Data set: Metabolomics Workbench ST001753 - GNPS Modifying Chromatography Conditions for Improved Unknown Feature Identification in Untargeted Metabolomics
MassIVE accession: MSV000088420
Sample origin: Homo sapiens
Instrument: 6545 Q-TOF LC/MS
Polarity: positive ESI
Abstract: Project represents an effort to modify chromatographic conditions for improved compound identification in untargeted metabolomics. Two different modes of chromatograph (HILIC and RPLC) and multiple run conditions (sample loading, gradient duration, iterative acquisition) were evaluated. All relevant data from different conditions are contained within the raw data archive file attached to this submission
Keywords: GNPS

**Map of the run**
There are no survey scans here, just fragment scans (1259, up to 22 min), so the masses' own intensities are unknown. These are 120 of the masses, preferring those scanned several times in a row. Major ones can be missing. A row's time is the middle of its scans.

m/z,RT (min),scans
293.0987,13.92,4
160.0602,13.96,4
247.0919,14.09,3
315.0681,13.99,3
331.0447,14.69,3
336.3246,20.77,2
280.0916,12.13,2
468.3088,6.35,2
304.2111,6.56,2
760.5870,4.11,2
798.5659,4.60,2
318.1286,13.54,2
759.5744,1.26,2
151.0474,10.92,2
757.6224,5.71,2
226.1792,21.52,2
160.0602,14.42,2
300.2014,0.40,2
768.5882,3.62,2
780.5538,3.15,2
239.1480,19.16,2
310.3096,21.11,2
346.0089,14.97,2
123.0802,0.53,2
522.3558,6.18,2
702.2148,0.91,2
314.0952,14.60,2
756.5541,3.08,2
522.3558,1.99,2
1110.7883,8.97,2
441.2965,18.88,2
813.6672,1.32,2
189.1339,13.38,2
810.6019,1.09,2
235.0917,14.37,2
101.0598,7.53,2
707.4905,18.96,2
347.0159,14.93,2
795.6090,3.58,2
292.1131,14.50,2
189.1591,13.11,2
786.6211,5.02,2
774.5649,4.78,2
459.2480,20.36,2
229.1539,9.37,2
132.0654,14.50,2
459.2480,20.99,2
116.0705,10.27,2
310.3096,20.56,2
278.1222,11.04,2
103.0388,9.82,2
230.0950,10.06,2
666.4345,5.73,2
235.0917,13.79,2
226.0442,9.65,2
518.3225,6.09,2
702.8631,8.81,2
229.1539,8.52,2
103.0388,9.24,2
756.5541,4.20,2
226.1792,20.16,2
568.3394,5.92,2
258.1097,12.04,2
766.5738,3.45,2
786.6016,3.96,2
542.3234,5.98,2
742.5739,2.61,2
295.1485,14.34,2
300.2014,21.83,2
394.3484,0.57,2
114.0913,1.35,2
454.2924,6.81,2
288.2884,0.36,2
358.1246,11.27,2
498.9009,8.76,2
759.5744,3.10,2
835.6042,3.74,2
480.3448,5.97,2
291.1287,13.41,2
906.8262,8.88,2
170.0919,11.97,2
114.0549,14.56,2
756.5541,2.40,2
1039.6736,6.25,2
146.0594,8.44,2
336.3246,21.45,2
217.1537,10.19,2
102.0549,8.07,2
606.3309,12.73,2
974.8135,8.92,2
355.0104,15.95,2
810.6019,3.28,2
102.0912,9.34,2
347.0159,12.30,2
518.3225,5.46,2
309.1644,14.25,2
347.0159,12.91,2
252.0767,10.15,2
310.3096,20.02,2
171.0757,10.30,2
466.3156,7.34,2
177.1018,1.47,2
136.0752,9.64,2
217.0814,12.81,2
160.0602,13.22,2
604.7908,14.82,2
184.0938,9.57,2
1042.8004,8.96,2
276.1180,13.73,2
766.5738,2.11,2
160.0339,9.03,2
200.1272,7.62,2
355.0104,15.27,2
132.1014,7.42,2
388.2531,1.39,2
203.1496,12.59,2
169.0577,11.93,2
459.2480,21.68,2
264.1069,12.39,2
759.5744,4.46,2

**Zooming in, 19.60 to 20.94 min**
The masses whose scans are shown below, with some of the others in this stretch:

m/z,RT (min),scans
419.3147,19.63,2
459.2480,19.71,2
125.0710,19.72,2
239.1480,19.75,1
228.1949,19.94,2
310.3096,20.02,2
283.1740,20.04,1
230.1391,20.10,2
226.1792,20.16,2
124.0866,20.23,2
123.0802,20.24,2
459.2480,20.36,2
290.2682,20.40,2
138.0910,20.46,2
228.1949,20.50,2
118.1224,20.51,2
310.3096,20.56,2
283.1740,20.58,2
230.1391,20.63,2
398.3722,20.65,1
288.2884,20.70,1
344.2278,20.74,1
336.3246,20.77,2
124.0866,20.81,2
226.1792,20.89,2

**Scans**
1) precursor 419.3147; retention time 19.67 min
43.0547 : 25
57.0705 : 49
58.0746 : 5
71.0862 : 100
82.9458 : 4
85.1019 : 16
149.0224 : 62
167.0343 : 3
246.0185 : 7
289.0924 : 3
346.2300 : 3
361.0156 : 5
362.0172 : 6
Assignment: Likely formula C26H42O4 ([M+H]+, ion C26H43O4+). Likely class: Benzene and substituted derivatives.
Fragment ions:
- 149.0224: C8H5O3+
- 85.1019: C6H13+
- 71.0862: C5H11+
- 57.0705: C4H9+
- 43.0547: C3H7+

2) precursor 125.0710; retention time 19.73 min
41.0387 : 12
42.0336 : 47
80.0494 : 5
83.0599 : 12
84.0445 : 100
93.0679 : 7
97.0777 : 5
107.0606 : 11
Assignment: Best ion formula, uncertain: C6H9N2O+. The call may need more than this one scan.
Fragment ions:
- 107.0606: C6H7N2+ loss of H2O
- 84.0445: C4H6NO+ loss of C2H3N
- 83.0599: C4H7N2+ loss of C2H2O
- 80.0494: C5H6N+ loss of CH3NO
- 42.0336: C2H4N+ loss of C4H5NO
- 41.0387: C3H5+ loss of C3H4N2O

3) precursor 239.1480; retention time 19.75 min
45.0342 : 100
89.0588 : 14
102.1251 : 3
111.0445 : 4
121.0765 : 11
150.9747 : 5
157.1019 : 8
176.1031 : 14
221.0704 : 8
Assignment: Likely formula C10H22O6 ([M+H]+, ion C10H23O6+). Likely class: Organooxygen compounds.
Ranked candidates for C10H22O6 [M+H]+:
- pentaethylene glycol, OCCOCCOCCOCCOCCO 0.21
- none of these 0.79
Fragment ions:
- 89.0588: C4H9O2+ loss of C6H14O4
- 45.0342: C2H5O+ loss of C8H18O5

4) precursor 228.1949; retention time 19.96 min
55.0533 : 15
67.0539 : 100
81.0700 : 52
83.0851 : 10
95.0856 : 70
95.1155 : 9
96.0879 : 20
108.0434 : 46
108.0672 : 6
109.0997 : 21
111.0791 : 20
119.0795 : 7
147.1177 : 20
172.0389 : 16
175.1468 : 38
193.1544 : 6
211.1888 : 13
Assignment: Composition C13H26NO2+; not identified further.
Fragment ions:
- 147.1177: C11H15+
- 95.0856: C7H11+ loss of C6H15NO2
- 83.0851: C6H11+ loss of C7H15NO2
- 81.0700: C6H9+ loss of C7H17NO2
- 67.0539: C5H7+ loss of C8H19NO2
- 55.0533: C4H7+ loss of C9H19NO2

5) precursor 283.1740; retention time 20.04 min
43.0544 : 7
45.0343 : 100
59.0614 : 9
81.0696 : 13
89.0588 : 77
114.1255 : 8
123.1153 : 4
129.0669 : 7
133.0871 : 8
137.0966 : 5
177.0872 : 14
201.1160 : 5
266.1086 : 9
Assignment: [M+H]+ of C12H26O7: Hexaethylene glycol, OCCOCCOCCOCCOCCOCCO, or an isomer much like it. Likely class: Organooxygen compounds.
Ranked candidates for C12H26O7 [M+H]+:
- Hexaethylene glycol, OCCOCCOCCOCCOCCOCCO 0.47
- none of these 0.53
Fragment ions:
- 137.0966: C9H13O+
- 89.0588: C4H9O2+ loss of C8H18O5
- 81.0696: C6H9+
- 45.0343: C2H5O+
- 43.0544: C3H7+

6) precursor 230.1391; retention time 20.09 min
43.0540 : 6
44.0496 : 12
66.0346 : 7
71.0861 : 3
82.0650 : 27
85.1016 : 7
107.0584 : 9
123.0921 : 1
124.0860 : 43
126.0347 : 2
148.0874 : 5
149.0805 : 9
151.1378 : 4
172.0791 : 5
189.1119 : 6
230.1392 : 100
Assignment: Composition C12H16N5+; not identified further. Likely class: Diazines.
Fragment ions:
- 230.1392: C12H16N5+ (precursor)
- 148.0874: C8H10N3+ loss of C4H6N2
- 124.0860: C6H10N3+ loss of C6H6N2
- 85.1016: C6H13+ loss of C6H3N5
- 82.0650: C5H8N+ loss of C7H8N4
- 71.0861: C5H11+ loss of C7H5N5
- 66.0346: C4H4N+ loss of C8H12N4
- 44.0496: C2H6N+ loss of C10H10N4
- 43.0540: C3H7+ loss of C9H9N5

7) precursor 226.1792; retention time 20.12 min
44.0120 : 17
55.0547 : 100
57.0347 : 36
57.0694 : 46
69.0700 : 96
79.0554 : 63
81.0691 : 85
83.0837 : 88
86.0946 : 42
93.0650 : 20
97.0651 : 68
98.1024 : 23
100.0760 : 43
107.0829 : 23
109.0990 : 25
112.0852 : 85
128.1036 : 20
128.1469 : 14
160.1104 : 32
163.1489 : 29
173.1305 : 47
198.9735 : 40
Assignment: Best ion formula, uncertain: C13H24NO2+.

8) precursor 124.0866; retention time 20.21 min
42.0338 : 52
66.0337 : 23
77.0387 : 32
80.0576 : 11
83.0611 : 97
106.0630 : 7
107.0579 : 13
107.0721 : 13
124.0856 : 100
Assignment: Composition C6H10N3+; not identified further.
Fragment ions:
- 124.0856: C6H10N3+ (precursor)
- 83.0611: C4H7N2+ loss of C2H3N
- 66.0337: C4H4N+ loss of C2H6N2
- 42.0338: C2H4N+ loss of C4H6N2

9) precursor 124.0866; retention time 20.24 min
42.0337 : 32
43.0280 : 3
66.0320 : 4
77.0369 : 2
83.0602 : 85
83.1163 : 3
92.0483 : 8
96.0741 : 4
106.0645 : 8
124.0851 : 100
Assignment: Formula candidates: C6H10N3+ 0.60. Assuming C6H10N3+: fragments: 83.0602 C4H7N2+, 42.0337 C2H4N+.

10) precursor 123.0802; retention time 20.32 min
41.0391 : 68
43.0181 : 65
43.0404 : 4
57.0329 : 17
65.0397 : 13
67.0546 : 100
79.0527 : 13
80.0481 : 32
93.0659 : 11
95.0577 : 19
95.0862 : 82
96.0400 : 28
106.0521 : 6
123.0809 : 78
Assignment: Likely formula C8H10O ([M+H]+, ion C8H11O+).
Ranked candidates for C8H10O [M+H]+:
- 3-cyclopent-2-en-1-ylprop-2-enal, O=CC=CC1C=CCC1 0.13
- 2-propa-1,2-dienylcyclopentan-1-one, C=C=CC1CCCC1=O 0.08
- 2-ethylidenehexa-3,4-dienal, CC=C=CC(C=O)=CC 0.06
- none of these 0.73
Fragment ions:
- 123.0809: C8H11O+ (precursor)
- 95.0862: C7H11+ loss of CO
- 67.0546: C5H7+ loss of C3H4O
- 57.0329: C3H5O+ loss of C5H6
- 43.0181: C2H3O+ loss of C6H8
- 41.0391: C3H5+ loss of C5H6O

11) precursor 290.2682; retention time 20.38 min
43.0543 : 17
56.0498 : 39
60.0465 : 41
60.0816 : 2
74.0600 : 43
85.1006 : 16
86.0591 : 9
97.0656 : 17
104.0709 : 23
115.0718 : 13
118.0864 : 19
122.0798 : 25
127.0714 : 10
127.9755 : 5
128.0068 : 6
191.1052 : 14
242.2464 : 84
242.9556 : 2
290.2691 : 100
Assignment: Composition C16H36NO3+; not identified further.
Fragment ions:
- 290.2691: C16H36NO3+ (precursor)
- 242.2464: C15H32NO+ loss of CH4O2
- 118.0864: C5H12NO2+ loss of C11H24O
- 104.0709: C4H10NO2+ loss of C12H26O
- 97.0656: C6H9O+
- 86.0591: C4H8NO+
- 85.1006: C6H13+
- 74.0600: C3H8NO+
- 56.0498: C3H6N+
- 43.0543: C3H7+

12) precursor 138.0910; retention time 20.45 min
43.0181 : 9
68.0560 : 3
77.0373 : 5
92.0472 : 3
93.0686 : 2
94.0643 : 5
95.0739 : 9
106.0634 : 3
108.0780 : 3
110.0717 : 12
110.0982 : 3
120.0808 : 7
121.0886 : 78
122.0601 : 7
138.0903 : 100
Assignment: Composition C8H12NO+; not identified further.
Ranked candidates:
- 2,4,6-Trimethylpyridine 1-oxide, Cc1cc(C)[n+]([O-])c(C)c1 as [M+H]+ 0.17
- 1-hydroxy-3,4,5-trimethylpyridin-1-ium, Cc1c[n+](O)cc(C)c1C as [M]+ 0.09
- 1-hydroxy-2,3,4-trimethylpyridin-1-ium, Cc1cc[n+](O)c(C)c1C as [M]+ 0.09
- 1-hydroxy-2,3,6-trimethylpyridin-1-ium, Cc1ccc(C)[n+](O)c1C as [M]+ 0.08
- 2,4,5-trimethyl-1-oxidopyridin-1-ium, Cc1cc(C)[n+]([O-])cc1C as [M+H]+ 0.04
- none of these 0.53
Fragment ions:
- 138.0903: C8H12NO+ (precursor)
- 122.0601: C7H8NO+ loss of CH4
- 121.0886: C8H11N+•
- 120.0808: C8H10N+ loss of H2O
- 94.0643: C6H8N+ loss of C2H4O
- 43.0181: C2H3O+ loss of C6H9N

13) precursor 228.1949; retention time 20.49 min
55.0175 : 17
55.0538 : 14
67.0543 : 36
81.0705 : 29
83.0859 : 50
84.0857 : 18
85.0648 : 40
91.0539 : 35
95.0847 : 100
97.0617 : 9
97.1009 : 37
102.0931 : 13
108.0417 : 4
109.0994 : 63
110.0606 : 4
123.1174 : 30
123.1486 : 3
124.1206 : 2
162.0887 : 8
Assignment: Composition C13H26NO2+; not identified further.
Fragment ions:
- 123.1174: C9H15+ loss of C4H11NO2
- 97.1009: C7H13+ loss of C6H13NO2
- 95.0847: C7H11+ loss of C6H15NO2
- 91.0539: C7H7+
- 85.0648: C5H9O+ loss of C8H17NO
- 83.0859: C6H11+ loss of C7H15NO2
- 81.0705: C6H9+ loss of C7H17NO2
- 67.0543: C5H7+ loss of C8H19NO2
- 55.0538: C4H7+ loss of C9H19NO2
- 55.0175: C3H3O+ loss of C10H23NO

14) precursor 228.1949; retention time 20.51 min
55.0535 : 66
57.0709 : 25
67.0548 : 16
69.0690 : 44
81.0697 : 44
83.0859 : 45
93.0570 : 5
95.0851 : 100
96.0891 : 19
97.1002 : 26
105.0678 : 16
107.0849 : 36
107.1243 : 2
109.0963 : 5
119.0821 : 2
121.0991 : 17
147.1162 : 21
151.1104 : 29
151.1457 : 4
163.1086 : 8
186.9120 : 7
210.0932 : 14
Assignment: Composition C13H26NO2+; not identified further.
Fragment ions:
- 147.1162: C11H15+
- 107.0849: C8H11+
- 97.1002: C7H13+ loss of C6H13NO2
- 95.0851: C7H11+ loss of C6H15NO2
- 83.0859: C6H11+ loss of C7H15NO2
- 81.0697: C6H9+ loss of C7H17NO2
- 69.0690: C5H9+ loss of C8H17NO2
- 67.0548: C5H7+ loss of C8H19NO2
- 57.0709: C4H9+ loss of C9H17NO2
- 55.0535: C4H7+ loss of C9H19NO2

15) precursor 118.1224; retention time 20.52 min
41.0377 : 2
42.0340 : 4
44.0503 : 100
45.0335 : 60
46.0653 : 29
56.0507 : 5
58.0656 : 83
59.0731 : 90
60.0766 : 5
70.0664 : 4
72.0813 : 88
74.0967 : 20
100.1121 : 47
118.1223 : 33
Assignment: [M+H]+, C6H15NO, C(O)CN(CC)CC, N,N-Diethylethanolamine [level 2]. (Organic nitrogen compounds / Organonitrogen compounds).
Fragment ions:
- 118.1223: C6H16NO+ (precursor)
- 100.1121: C6H14N+ loss of H2O
- 74.0967: C4H12N+ loss of C2H4O
- 72.0813: C4H10N+ loss of C2H6O
- 58.0656: C3H8N+ loss of C3H8O
- 46.0653: C2H8N+ loss of C4H8O
- 45.0335: C2H5O+ loss of C4H11N
- 44.0503: C2H6N+ loss of C4H10O

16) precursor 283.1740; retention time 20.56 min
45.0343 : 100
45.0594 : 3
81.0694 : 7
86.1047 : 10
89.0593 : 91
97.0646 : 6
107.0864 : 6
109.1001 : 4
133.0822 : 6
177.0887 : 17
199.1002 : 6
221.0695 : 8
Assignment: [M+H]+ of C12H26O7: Hexaethylene glycol, OCCOCCOCCOCCOCCOCCO, or an isomer much like it. Likely class: Organooxygen compounds.
Ranked candidates for C12H26O7 [M+H]+:
- Hexaethylene glycol, OCCOCCOCCOCCOCCOCCO 0.47
- none of these 0.53
Fragment ions:
- 109.1001: C8H13+
- 107.0864: C8H11+
- 97.0646: C6H9O+
- 89.0593: C4H9O2+ loss of C8H18O5
- 81.0694: C6H9+
- 45.0343: C2H5O+

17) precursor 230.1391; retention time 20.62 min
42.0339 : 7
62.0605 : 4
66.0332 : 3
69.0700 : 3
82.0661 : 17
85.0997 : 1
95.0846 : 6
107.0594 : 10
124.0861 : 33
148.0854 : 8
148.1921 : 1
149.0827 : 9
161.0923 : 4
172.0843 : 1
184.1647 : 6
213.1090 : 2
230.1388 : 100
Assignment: Composition C12H16N5+; not identified further. Likely class: Diazines.
Fragment ions:
- 230.1388: C12H16N5+ (precursor)
- 149.0827: C7H9N4+ loss of C5H7N
- 124.0861: C6H10N3+ loss of C6H6N2
- 107.0594: C6H7N2+ loss of C6H9N3
- 95.0846: C7H11+ loss of C5H5N5
- 82.0661: C5H8N+ loss of C7H8N4
- 69.0700: C5H9+ loss of C7H7N5
- 66.0332: C4H4N+ loss of C8H12N4
- 42.0339: C2H4N+ loss of C10H12N4

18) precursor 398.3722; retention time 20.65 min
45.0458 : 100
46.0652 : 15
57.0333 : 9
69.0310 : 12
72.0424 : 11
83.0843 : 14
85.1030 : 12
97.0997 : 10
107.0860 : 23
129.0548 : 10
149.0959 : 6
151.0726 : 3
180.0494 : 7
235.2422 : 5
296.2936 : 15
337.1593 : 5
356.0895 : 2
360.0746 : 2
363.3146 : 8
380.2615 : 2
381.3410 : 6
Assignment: Formula candidates: C23H48N3O2+ 0.13. Fragments with one fitting formula: 107.0860 C8H11+, 57.0333 C3H5O+, 46.0652 C2H8N+.

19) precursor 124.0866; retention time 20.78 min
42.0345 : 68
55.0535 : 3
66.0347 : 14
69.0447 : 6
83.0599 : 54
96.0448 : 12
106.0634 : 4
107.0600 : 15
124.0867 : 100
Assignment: Composition C6H10N3+; not identified further.
Fragment ions:
- 124.0867: C6H10N3+ (precursor)
- 107.0600: C6H7N2+ loss of NH3
- 83.0599: C4H7N2+ loss of C2H3N
- 69.0447: C3H5N2+ loss of C3H5N
- 66.0347: C4H4N+ loss of C2H6N2
- 42.0345: C2H4N+ loss of C4H6N2

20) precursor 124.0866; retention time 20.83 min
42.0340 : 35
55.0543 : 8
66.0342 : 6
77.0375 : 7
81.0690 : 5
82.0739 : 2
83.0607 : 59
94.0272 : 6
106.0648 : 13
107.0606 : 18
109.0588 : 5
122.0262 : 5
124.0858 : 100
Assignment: Composition C6H10N3+; not identified further.
Fragment ions:
- 124.0858: C6H10N3+ (precursor)
- 107.0606: C6H7N2+ loss of NH3
- 83.0607: C4H7N2+ loss of C2H3N
- 66.0342: C4H4N+ loss of C2H6N2
- 55.0543: C4H7+ loss of C2H3N3
- 42.0340: C2H4N+ loss of C4H6N2

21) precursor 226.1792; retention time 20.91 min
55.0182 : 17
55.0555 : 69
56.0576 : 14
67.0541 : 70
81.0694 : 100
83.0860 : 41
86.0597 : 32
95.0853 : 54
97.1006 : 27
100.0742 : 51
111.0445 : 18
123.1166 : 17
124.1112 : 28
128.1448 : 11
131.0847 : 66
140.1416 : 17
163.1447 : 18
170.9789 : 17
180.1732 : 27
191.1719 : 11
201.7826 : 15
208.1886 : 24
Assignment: Likely formula C13H23NO2 ([M+H]+, ion C13H24NO2+).
Ranked candidates for C13H23NO2 [M+H]+:
- 2-methyl-N-(8-oxononyl)prop-2-enamide, C=C(C)C(=O)NCCCCCCCC(C)=O 0.21
- N-(2-methylprop-2-enoyl)nonanamide, C=C(C)C(=O)NC(=O)CCCCCCCC 0.06
- none of these 0.73
Fragment ions:
- 131.0847: C10H11+
- 124.1112: C8H14N+ loss of C5H10O2
- 123.1166: C9H15+ loss of C4H9NO2
- 111.0445: C6H7O2+ loss of C7H17N
- 97.1006: C7H13+ loss of C6H11NO2
- 95.0853: C7H11+ loss of C6H13NO2
- 86.0597: C4H8NO+ loss of C9H16O
- 83.0860: C6H11+ loss of C7H13NO2
- 81.0694: C6H9+ loss of C7H15NO2
- 67.0541: C5H7+ loss of C8H17NO2
- 55.0182: C3H3O+ loss of C10H21NO

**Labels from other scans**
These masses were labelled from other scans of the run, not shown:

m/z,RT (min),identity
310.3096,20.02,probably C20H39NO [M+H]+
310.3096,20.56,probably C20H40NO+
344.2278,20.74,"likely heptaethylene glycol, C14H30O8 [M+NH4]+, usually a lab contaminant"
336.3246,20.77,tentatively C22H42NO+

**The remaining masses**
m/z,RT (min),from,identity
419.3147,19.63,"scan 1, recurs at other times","probably C26H42O4 [M+H]+ (perhaps background, or a peak's tail)"
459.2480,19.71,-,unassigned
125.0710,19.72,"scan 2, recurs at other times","tentatively C6H9N2O+ (perhaps background, or a peak's tail)"
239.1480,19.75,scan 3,probably C10H22O6 [M+H]+
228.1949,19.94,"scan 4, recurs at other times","C13H26NO2+ (perhaps background, or a peak's tail)"
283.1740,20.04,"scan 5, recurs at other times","Hexaethylene glycol or an isomer, C12H26O7 [M+H]+, usually a lab contaminant (perhaps background, or a peak's tail)"
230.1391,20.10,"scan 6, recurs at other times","C12H16N5+ (perhaps background, or a peak's tail)"
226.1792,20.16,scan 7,tentatively C13H24NO2+
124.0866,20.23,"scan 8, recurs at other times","C6H10N3+ (perhaps background, or a peak's tail)"
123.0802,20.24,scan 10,probably C8H10O [M+H]+
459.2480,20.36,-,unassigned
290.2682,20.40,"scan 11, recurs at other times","C16H36NO3+ (perhaps background, or a peak's tail)"
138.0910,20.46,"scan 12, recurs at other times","C8H12NO+ (perhaps background, or a peak's tail)"
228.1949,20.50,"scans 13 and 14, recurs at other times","C13H26NO2+ (perhaps background, or a peak's tail)"
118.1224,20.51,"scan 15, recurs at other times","putatively N,N-Diethylethanolamine, C6H15NO [M+H]+, usually a lab contaminant (perhaps background, or a peak's tail)"
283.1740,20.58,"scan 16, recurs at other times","Hexaethylene glycol or an isomer, C12H26O7 [M+H]+, usually a lab contaminant (perhaps background, or a peak's tail)"
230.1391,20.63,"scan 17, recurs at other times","C12H16N5+ (perhaps background, or a peak's tail)"
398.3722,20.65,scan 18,unassigned
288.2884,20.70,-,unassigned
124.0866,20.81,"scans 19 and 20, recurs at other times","C6H10N3+ (perhaps background, or a peak's tail)"
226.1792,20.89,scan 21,probably C13H23NO2 [M+H]+